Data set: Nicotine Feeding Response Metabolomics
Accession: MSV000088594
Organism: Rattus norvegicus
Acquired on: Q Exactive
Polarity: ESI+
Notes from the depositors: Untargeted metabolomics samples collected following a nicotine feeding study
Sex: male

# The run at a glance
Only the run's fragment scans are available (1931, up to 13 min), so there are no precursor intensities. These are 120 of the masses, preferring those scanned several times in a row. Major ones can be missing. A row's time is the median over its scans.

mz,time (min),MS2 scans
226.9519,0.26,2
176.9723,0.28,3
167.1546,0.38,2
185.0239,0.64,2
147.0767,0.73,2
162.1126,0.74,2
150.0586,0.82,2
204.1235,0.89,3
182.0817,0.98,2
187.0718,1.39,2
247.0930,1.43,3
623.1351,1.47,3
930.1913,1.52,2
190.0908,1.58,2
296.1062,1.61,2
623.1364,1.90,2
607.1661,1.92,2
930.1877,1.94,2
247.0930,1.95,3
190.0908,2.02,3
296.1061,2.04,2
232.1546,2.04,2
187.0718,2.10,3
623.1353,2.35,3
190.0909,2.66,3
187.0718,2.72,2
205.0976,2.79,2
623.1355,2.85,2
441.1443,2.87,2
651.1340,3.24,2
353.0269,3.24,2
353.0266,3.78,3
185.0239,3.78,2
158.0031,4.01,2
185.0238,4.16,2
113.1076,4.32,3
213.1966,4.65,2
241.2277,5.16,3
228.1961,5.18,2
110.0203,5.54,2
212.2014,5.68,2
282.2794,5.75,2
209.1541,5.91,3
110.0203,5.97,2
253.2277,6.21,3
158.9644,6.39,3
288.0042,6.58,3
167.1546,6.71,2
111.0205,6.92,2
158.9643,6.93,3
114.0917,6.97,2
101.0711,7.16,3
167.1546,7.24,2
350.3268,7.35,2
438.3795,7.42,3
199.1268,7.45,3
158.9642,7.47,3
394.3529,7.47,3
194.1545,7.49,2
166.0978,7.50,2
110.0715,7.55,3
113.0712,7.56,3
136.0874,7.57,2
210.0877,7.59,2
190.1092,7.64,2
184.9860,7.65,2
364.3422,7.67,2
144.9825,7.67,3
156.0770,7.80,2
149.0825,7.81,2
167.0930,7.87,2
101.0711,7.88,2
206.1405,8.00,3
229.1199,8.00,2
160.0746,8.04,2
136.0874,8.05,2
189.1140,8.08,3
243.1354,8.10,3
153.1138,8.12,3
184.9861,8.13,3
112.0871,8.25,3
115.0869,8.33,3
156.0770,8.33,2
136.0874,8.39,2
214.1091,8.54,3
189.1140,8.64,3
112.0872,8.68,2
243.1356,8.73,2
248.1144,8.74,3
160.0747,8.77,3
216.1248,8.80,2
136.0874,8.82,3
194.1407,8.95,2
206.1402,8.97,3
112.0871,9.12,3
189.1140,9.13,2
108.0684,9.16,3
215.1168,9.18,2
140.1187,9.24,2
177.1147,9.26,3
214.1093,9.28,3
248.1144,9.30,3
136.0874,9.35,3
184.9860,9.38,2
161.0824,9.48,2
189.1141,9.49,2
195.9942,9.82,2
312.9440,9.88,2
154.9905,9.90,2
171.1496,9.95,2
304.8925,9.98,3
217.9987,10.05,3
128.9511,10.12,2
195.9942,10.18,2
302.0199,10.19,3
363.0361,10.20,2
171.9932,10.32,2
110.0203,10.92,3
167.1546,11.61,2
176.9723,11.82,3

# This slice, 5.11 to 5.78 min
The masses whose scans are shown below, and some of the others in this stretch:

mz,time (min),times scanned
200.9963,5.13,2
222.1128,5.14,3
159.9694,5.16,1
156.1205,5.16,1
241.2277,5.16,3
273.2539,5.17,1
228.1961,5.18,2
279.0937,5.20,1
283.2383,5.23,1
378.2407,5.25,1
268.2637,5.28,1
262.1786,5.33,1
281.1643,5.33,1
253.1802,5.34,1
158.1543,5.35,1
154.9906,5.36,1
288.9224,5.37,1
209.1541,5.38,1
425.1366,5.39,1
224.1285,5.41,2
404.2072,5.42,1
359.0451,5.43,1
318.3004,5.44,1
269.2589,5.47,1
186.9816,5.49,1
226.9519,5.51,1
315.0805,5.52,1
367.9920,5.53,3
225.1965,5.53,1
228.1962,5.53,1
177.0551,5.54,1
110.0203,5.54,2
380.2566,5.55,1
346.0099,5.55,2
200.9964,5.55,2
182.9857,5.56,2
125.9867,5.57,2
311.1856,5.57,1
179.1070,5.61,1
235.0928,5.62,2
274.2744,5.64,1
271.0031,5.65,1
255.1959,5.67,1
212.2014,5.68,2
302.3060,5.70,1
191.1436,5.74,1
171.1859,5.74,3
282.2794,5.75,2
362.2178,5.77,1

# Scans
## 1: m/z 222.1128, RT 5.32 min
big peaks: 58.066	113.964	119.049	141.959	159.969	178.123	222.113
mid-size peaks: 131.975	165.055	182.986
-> Tentative composition C12H16NO3+. Much of the strong signal is not assigned to this ion.

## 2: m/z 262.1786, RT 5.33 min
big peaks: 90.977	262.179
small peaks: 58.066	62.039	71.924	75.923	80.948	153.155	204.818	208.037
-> Likely inorganic or metal-containing ion. A better scan would help confirm this.

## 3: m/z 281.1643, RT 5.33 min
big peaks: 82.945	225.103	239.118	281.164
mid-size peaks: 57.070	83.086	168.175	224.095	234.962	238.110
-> Tentative composition C18H21N2O+.
Peaks: 57.070 C4H9+; 83.086 C6H11+; 224.095 C14H12N2O+•; 225.103 C14H13N2O+ (C4H8 lost); 238.110 C15H14N2O+•; 239.118 C15H15N2O+ (C3H6 lost); 281.164 precursor

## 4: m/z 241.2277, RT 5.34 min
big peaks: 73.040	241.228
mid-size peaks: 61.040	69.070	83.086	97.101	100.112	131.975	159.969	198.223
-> C14H29N2O+; most likely C14H28N2O as [M+H]+. No structure assigned.
Peaks: 69.070 C5H9+; 73.040 C2H5N2O+; 83.086 C6H11+; 97.101 C7H13+; 100.112 C6H14N+; 198.223 C13H28N+ (HNCO lost); 241.228 precursor
Chance of each structure for C14H28N2O [M+H]+: 5,5-dipentyl-1,3-diazinan-2-one, CCCCCC1(CCCCC)CNC(=O)NC1, p=0.08; 4-undecylimidazolidin-2-one, CCCCCCCCCCCC1CNC(=O)N1, p=0.08; not listed, p=0.84

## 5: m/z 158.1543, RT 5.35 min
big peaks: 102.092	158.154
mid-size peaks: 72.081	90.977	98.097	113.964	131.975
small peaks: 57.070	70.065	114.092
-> C9H20NO+; most likely C9H19NO as [M+H]+. No structure assigned.
Peaks: 57.070 C4H9+; 70.065 C4H8N+ (C5H12O lost); 72.081 C4H10N+ (C5H10O lost); 98.097 C6H12N+ (C3H8O lost); 102.092 C5H12NO+ (C4H8 lost); 114.092 C6H12NO+ (C3H8 lost); 158.154 precursor
Chance of each structure for C9H19NO [M+H]+: N-(2-methylpropyl)pentanamide, CCCCC(=O)NCC(C)C, p=0.11; 3-methyl-N-(2-methylpropyl)butanamide, CC(C)CNC(=O)CC(C)C, p=0.08; N,N-dibutylformamide, CCCCN(C=O)CCCC, p=0.04; not listed, p=0.77

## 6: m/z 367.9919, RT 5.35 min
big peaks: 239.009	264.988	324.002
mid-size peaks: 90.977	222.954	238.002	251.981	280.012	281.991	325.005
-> Likely metal adduct ion.

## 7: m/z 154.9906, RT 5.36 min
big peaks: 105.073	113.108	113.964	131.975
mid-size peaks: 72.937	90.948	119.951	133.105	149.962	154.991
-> Likely iron adduct ion: FeC4H7N2O+.

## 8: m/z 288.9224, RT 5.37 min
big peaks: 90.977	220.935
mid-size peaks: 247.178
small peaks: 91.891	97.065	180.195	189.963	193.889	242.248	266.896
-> Likely inorganic or metal-containing ion. A better scan would help confirm this.

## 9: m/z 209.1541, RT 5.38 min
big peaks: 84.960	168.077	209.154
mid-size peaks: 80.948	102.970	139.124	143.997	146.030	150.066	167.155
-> Ion formula C13H21O2+; adduct and structure open. A better scan would help confirm this. Much of the strong signal is not assigned to this ion.

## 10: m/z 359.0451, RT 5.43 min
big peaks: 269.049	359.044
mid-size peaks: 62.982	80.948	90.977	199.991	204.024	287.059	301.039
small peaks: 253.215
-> Ranked ion formulas (unconfirmed): C15H11N4O5S+, score 0.21.

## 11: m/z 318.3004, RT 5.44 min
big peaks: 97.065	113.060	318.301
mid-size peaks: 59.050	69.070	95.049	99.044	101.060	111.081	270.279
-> Tentative composition C18H40NO3+.
Peaks: 59.050 C3H7O+; 69.070 C5H9+; 95.049 C6H7O+; 97.065 C6H9O+; 99.044 C5H7O2+; 101.060 C5H9O2+; 111.081 C7H11O+; 113.060 C6H9O2+; 270.279 C17H36NO+ (CH4O2 lost); 318.301 precursor

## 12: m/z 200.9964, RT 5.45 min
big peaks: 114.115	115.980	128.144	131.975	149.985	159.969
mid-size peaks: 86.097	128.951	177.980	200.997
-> Likely inorganic or metal-containing ion.

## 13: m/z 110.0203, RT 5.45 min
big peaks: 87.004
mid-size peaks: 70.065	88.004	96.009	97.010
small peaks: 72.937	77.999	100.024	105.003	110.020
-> Likely inorganic or metal-containing ion.

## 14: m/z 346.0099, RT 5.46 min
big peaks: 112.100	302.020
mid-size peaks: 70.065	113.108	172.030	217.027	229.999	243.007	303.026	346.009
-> Mass differences fit CO2 to 302.020. Fragments with one fitting formula: 113.108 C6H13N2+, 70.065 C4H8N+.

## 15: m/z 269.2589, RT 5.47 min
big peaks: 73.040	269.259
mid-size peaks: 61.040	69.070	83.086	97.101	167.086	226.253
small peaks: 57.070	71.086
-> C16H33N2O+; most likely C16H32N2O as [M+H]+. No structure assigned.
Peaks: 57.070 C4H9+; 69.070 C5H9+; 71.086 C5H11+; 73.040 C2H5N2O+; 83.086 C6H11+; 97.101 C7H13+; 226.253 C15H32N+ (HNCO lost); 269.259 precursor

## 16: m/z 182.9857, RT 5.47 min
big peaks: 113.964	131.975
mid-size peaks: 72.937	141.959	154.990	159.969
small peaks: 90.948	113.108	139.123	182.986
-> Likely inorganic or metal-containing ion.

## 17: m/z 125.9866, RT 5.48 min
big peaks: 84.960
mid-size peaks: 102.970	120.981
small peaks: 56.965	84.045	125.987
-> Likely calcium adduct ion: CaC3H4NO2+.

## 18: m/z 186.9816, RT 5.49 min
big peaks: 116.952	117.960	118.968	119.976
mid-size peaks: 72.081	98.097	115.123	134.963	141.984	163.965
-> Likely inorganic or metal-containing ion.

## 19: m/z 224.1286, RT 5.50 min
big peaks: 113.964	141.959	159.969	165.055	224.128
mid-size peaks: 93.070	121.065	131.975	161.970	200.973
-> Tentative composition C12H18NO3+. This spectrum alone may not be enough to confirm it. Much of the strong signal is not assigned to this ion.

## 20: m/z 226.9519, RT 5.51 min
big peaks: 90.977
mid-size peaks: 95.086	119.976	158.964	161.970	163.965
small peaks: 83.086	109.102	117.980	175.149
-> Likely salt cluster ion.

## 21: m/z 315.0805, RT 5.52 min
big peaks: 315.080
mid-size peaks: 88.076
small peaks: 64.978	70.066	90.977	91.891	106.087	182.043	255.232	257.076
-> [M+Na]+ of C10H16N2O8, probably EDTA, O=C(O)CN(CCN(CC(=O)O)CC(=O)O)CC(=O)O. Likely class: Carboxylic acids and derivatives.
Peaks: 70.066 C4H8N+; 88.076 C4H10NO+; 106.087 C4H12NO2+; 182.043 C6H9NNaO4+; 257.076 C8H14N2NaO6+ (C2H2O2 lost); 315.080 precursor
Chance of each structure for C10H16N2O8 [M+Na]+: EDTA, O=C(O)CN(CCN(CC(=O)O)CC(=O)O)CC(=O)O, p=0.79; O=CC(O)N(CCN(CC(=O)O)CC(=O)O)CC(=O)O, p=0.06; C=C(OO)N(CCN(CC(=O)O)CC(=O)O)C(=C)OO, p=0.04; not listed, p=0.11

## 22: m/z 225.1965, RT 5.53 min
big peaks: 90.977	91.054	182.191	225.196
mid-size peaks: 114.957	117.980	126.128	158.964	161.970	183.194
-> Tentative composition C13H25N2O+. This spectrum alone may not be enough to confirm it.

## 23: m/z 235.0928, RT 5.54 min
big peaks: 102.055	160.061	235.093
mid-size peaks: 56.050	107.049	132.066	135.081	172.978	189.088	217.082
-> [M+H]+ of C8H14N2O6; best candidate, uncertain: Ethylenediaminetriacetic acid, O=C(O)CNCCN(CC(=O)O)CC(=O)O.
Peaks: 56.050 C3H6N+; 102.055 C4H8NO2+; 107.049 C7H7O+; 132.066 C5H10NO3+; 160.061 C6H10NO4+ (C2H5NO2 lost); 189.088 C7H13N2O4+ (CH2O2 lost); 217.082 C8H13N2O5+ (H2O lost); 235.093 precursor
Chance of each structure for C8H14N2O6 [M+H]+: Ethylenediaminetriacetic acid, O=C(O)CNCCN(CC(=O)O)CC(=O)O, p=0.69; not listed, p=0.31

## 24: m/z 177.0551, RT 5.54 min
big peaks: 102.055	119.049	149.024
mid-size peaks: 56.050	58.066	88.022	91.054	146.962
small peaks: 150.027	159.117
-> C10H9O3+; most likely C10H8O3 as [M+H]+. No structure assigned. A better scan would help confirm this.
Peaks: 91.054 C7H7+ (C3H2O3 lost); 119.049 C8H7O+ (C2H2O2 lost); 149.024 C8H5O3+ (C2H4 lost)
Chance of each structure: 6H-[1,3]dioxolo[4,5-g]chromene, C1=Cc2cc3c(cc2OC1)OCO3 as [M+H]+, p=0.09; Monoethyl phthalate, CCOC(=O)c1ccccc1C(=O)O as [M+H-H2O]+, p=0.06; 6,7-dihydrocyclopenta[g][1,3]benzodioxol-8-one, O=C1CCc2ccc3c(c21)OCO3 as [M+H]+, p=0.04; not listed, p=0.81

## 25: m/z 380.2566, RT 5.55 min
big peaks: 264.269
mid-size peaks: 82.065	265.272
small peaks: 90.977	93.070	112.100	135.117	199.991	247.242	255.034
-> Ion formula C18H39NO5P+; adduct and structure open. A better scan would help confirm this. Much of the strong signal is not assigned to this ion.

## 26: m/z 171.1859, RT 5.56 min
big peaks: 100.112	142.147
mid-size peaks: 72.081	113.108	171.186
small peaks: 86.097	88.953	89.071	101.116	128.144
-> C10H23N2+; most likely C10H22N2 as [M+H]+. No structure assigned.
Peaks: 72.081 C4H10N+ (C6H13N lost); 86.097 C5H12N+ (C5H11N lost); 100.112 C6H14N+ (C4H9N lost); 113.108 C6H13N2+ (C4H10 lost); 128.144 C8H18N+ (C2H5N lost); 171.186 precursor
Chance of each structure for C10H22N2 [M+H]+: N,N,N',N'-tetraethylethene-1,2-diamine, CCN(C=CN(CC)CC)CC, p=0.16; not listed, p=0.84

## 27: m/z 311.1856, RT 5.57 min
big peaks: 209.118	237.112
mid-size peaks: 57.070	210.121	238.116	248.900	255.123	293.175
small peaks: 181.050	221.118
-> C17H27O5+; most likely C17H26O5 as [M+H]+. No structure assigned.
Peaks: 57.070 C4H9+; 181.050 C9H9O4+; 209.118 C12H17O3+; 221.118 C13H17O3+ (C4H10O2 lost); 237.112 C13H17O4+ (C4H10O lost); 255.123 C13H19O5+ (C4H8 lost); 293.175 C17H25O4+ (H2O lost)

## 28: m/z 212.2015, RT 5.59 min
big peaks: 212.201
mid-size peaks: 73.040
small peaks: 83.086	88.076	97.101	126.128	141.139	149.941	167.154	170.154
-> C13H26NO+; most likely C13H25NO as [M+H]+. No structure assigned.
Peaks: 83.086 C6H11+; 88.076 C4H10NO+; 97.101 C7H13+; 126.128 C8H16N+ (C5H10O lost); 170.154 C10H20NO+ (C3H6 lost); 212.201 precursor

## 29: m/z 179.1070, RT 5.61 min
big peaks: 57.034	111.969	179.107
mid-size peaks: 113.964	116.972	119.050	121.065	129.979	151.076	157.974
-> Tentative composition C11H15O2+.

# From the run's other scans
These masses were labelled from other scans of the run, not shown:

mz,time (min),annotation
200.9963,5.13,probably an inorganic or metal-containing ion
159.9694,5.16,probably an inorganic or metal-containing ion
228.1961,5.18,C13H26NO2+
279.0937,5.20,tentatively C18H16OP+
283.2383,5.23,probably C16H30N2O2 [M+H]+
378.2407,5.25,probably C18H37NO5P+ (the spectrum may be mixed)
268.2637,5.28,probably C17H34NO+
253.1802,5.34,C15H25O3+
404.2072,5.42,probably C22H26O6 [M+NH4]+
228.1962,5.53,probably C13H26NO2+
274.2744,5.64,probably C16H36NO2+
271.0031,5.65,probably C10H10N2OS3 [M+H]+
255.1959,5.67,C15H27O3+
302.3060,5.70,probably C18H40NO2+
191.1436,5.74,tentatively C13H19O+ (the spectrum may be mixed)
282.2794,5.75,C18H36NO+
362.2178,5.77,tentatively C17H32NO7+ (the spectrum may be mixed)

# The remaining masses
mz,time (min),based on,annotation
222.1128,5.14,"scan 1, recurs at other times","tentatively C12H16NO3+ (the spectrum may be mixed) (perhaps background, or a peak's tail)"
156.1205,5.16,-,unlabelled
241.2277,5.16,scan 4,probably C14H28N2O [M+H]+
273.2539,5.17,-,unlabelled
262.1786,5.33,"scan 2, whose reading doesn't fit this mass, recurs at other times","unlabelled (perhaps background, or a peak's tail)"
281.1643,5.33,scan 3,tentatively C18H21N2O+
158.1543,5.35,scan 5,probably C9H19NO [M+H]+
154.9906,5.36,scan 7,probably an iron adduct ion
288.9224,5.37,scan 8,probably an inorganic or metal-containing ion
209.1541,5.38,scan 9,probably C13H21O2+ (the spectrum may be mixed)
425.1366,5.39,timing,probably [M+K]+ of the molecule that gives 404.2072 (C22H26O6)
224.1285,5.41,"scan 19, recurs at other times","tentatively C12H18NO3+ (the spectrum may be mixed) (perhaps background, or a peak's tail)"
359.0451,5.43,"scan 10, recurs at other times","unlabelled (perhaps background, or a peak's tail)"
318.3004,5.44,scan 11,tentatively C18H40NO3+
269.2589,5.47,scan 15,probably C16H32N2O [M+H]+
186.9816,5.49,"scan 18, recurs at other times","probably an inorganic or metal-containing ion (perhaps background, or a peak's tail)"
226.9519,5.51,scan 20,probably a salt cluster ion
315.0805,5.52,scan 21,"likely EDTA, C10H16N2O8 [M+Na]+, usually a lab contaminant"
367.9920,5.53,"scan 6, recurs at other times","probably a metal adduct ion (perhaps background, or a peak's tail)"
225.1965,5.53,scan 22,tentatively C13H25N2O+
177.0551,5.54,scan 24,probably C10H8O3 [M+H]+
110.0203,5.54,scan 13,probably an inorganic or metal-containing ion
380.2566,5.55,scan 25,probably C18H39NO5P+ (the spectrum may be mixed)
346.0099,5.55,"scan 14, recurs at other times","unlabelled (perhaps background, or a peak's tail)"
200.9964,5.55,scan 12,probably an inorganic or metal-containing ion
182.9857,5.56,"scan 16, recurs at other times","probably an inorganic or metal-containing ion (perhaps background, or a peak's tail)"
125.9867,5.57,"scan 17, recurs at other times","probably a calcium adduct ion (perhaps background, or a peak's tail)"
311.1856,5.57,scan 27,probably C17H26O5 [M+H]+
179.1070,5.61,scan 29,tentatively C11H15O2+
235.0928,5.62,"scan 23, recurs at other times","tentatively Ethylenediaminetriacetic acid, C8H14N2O6 [M+H]+ (perhaps background, or a peak's tail)"
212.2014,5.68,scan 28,probably C13H25NO [M+H]+
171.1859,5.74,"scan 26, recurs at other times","probably C10H22N2 [M+H]+ (perhaps background, or a peak's tail)"

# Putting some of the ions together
- At 5.42 min, 2 masses probably come from one molecule, C22H26O6: 404.2072 [M+NH4]+ and 425.1366 [M+K]+.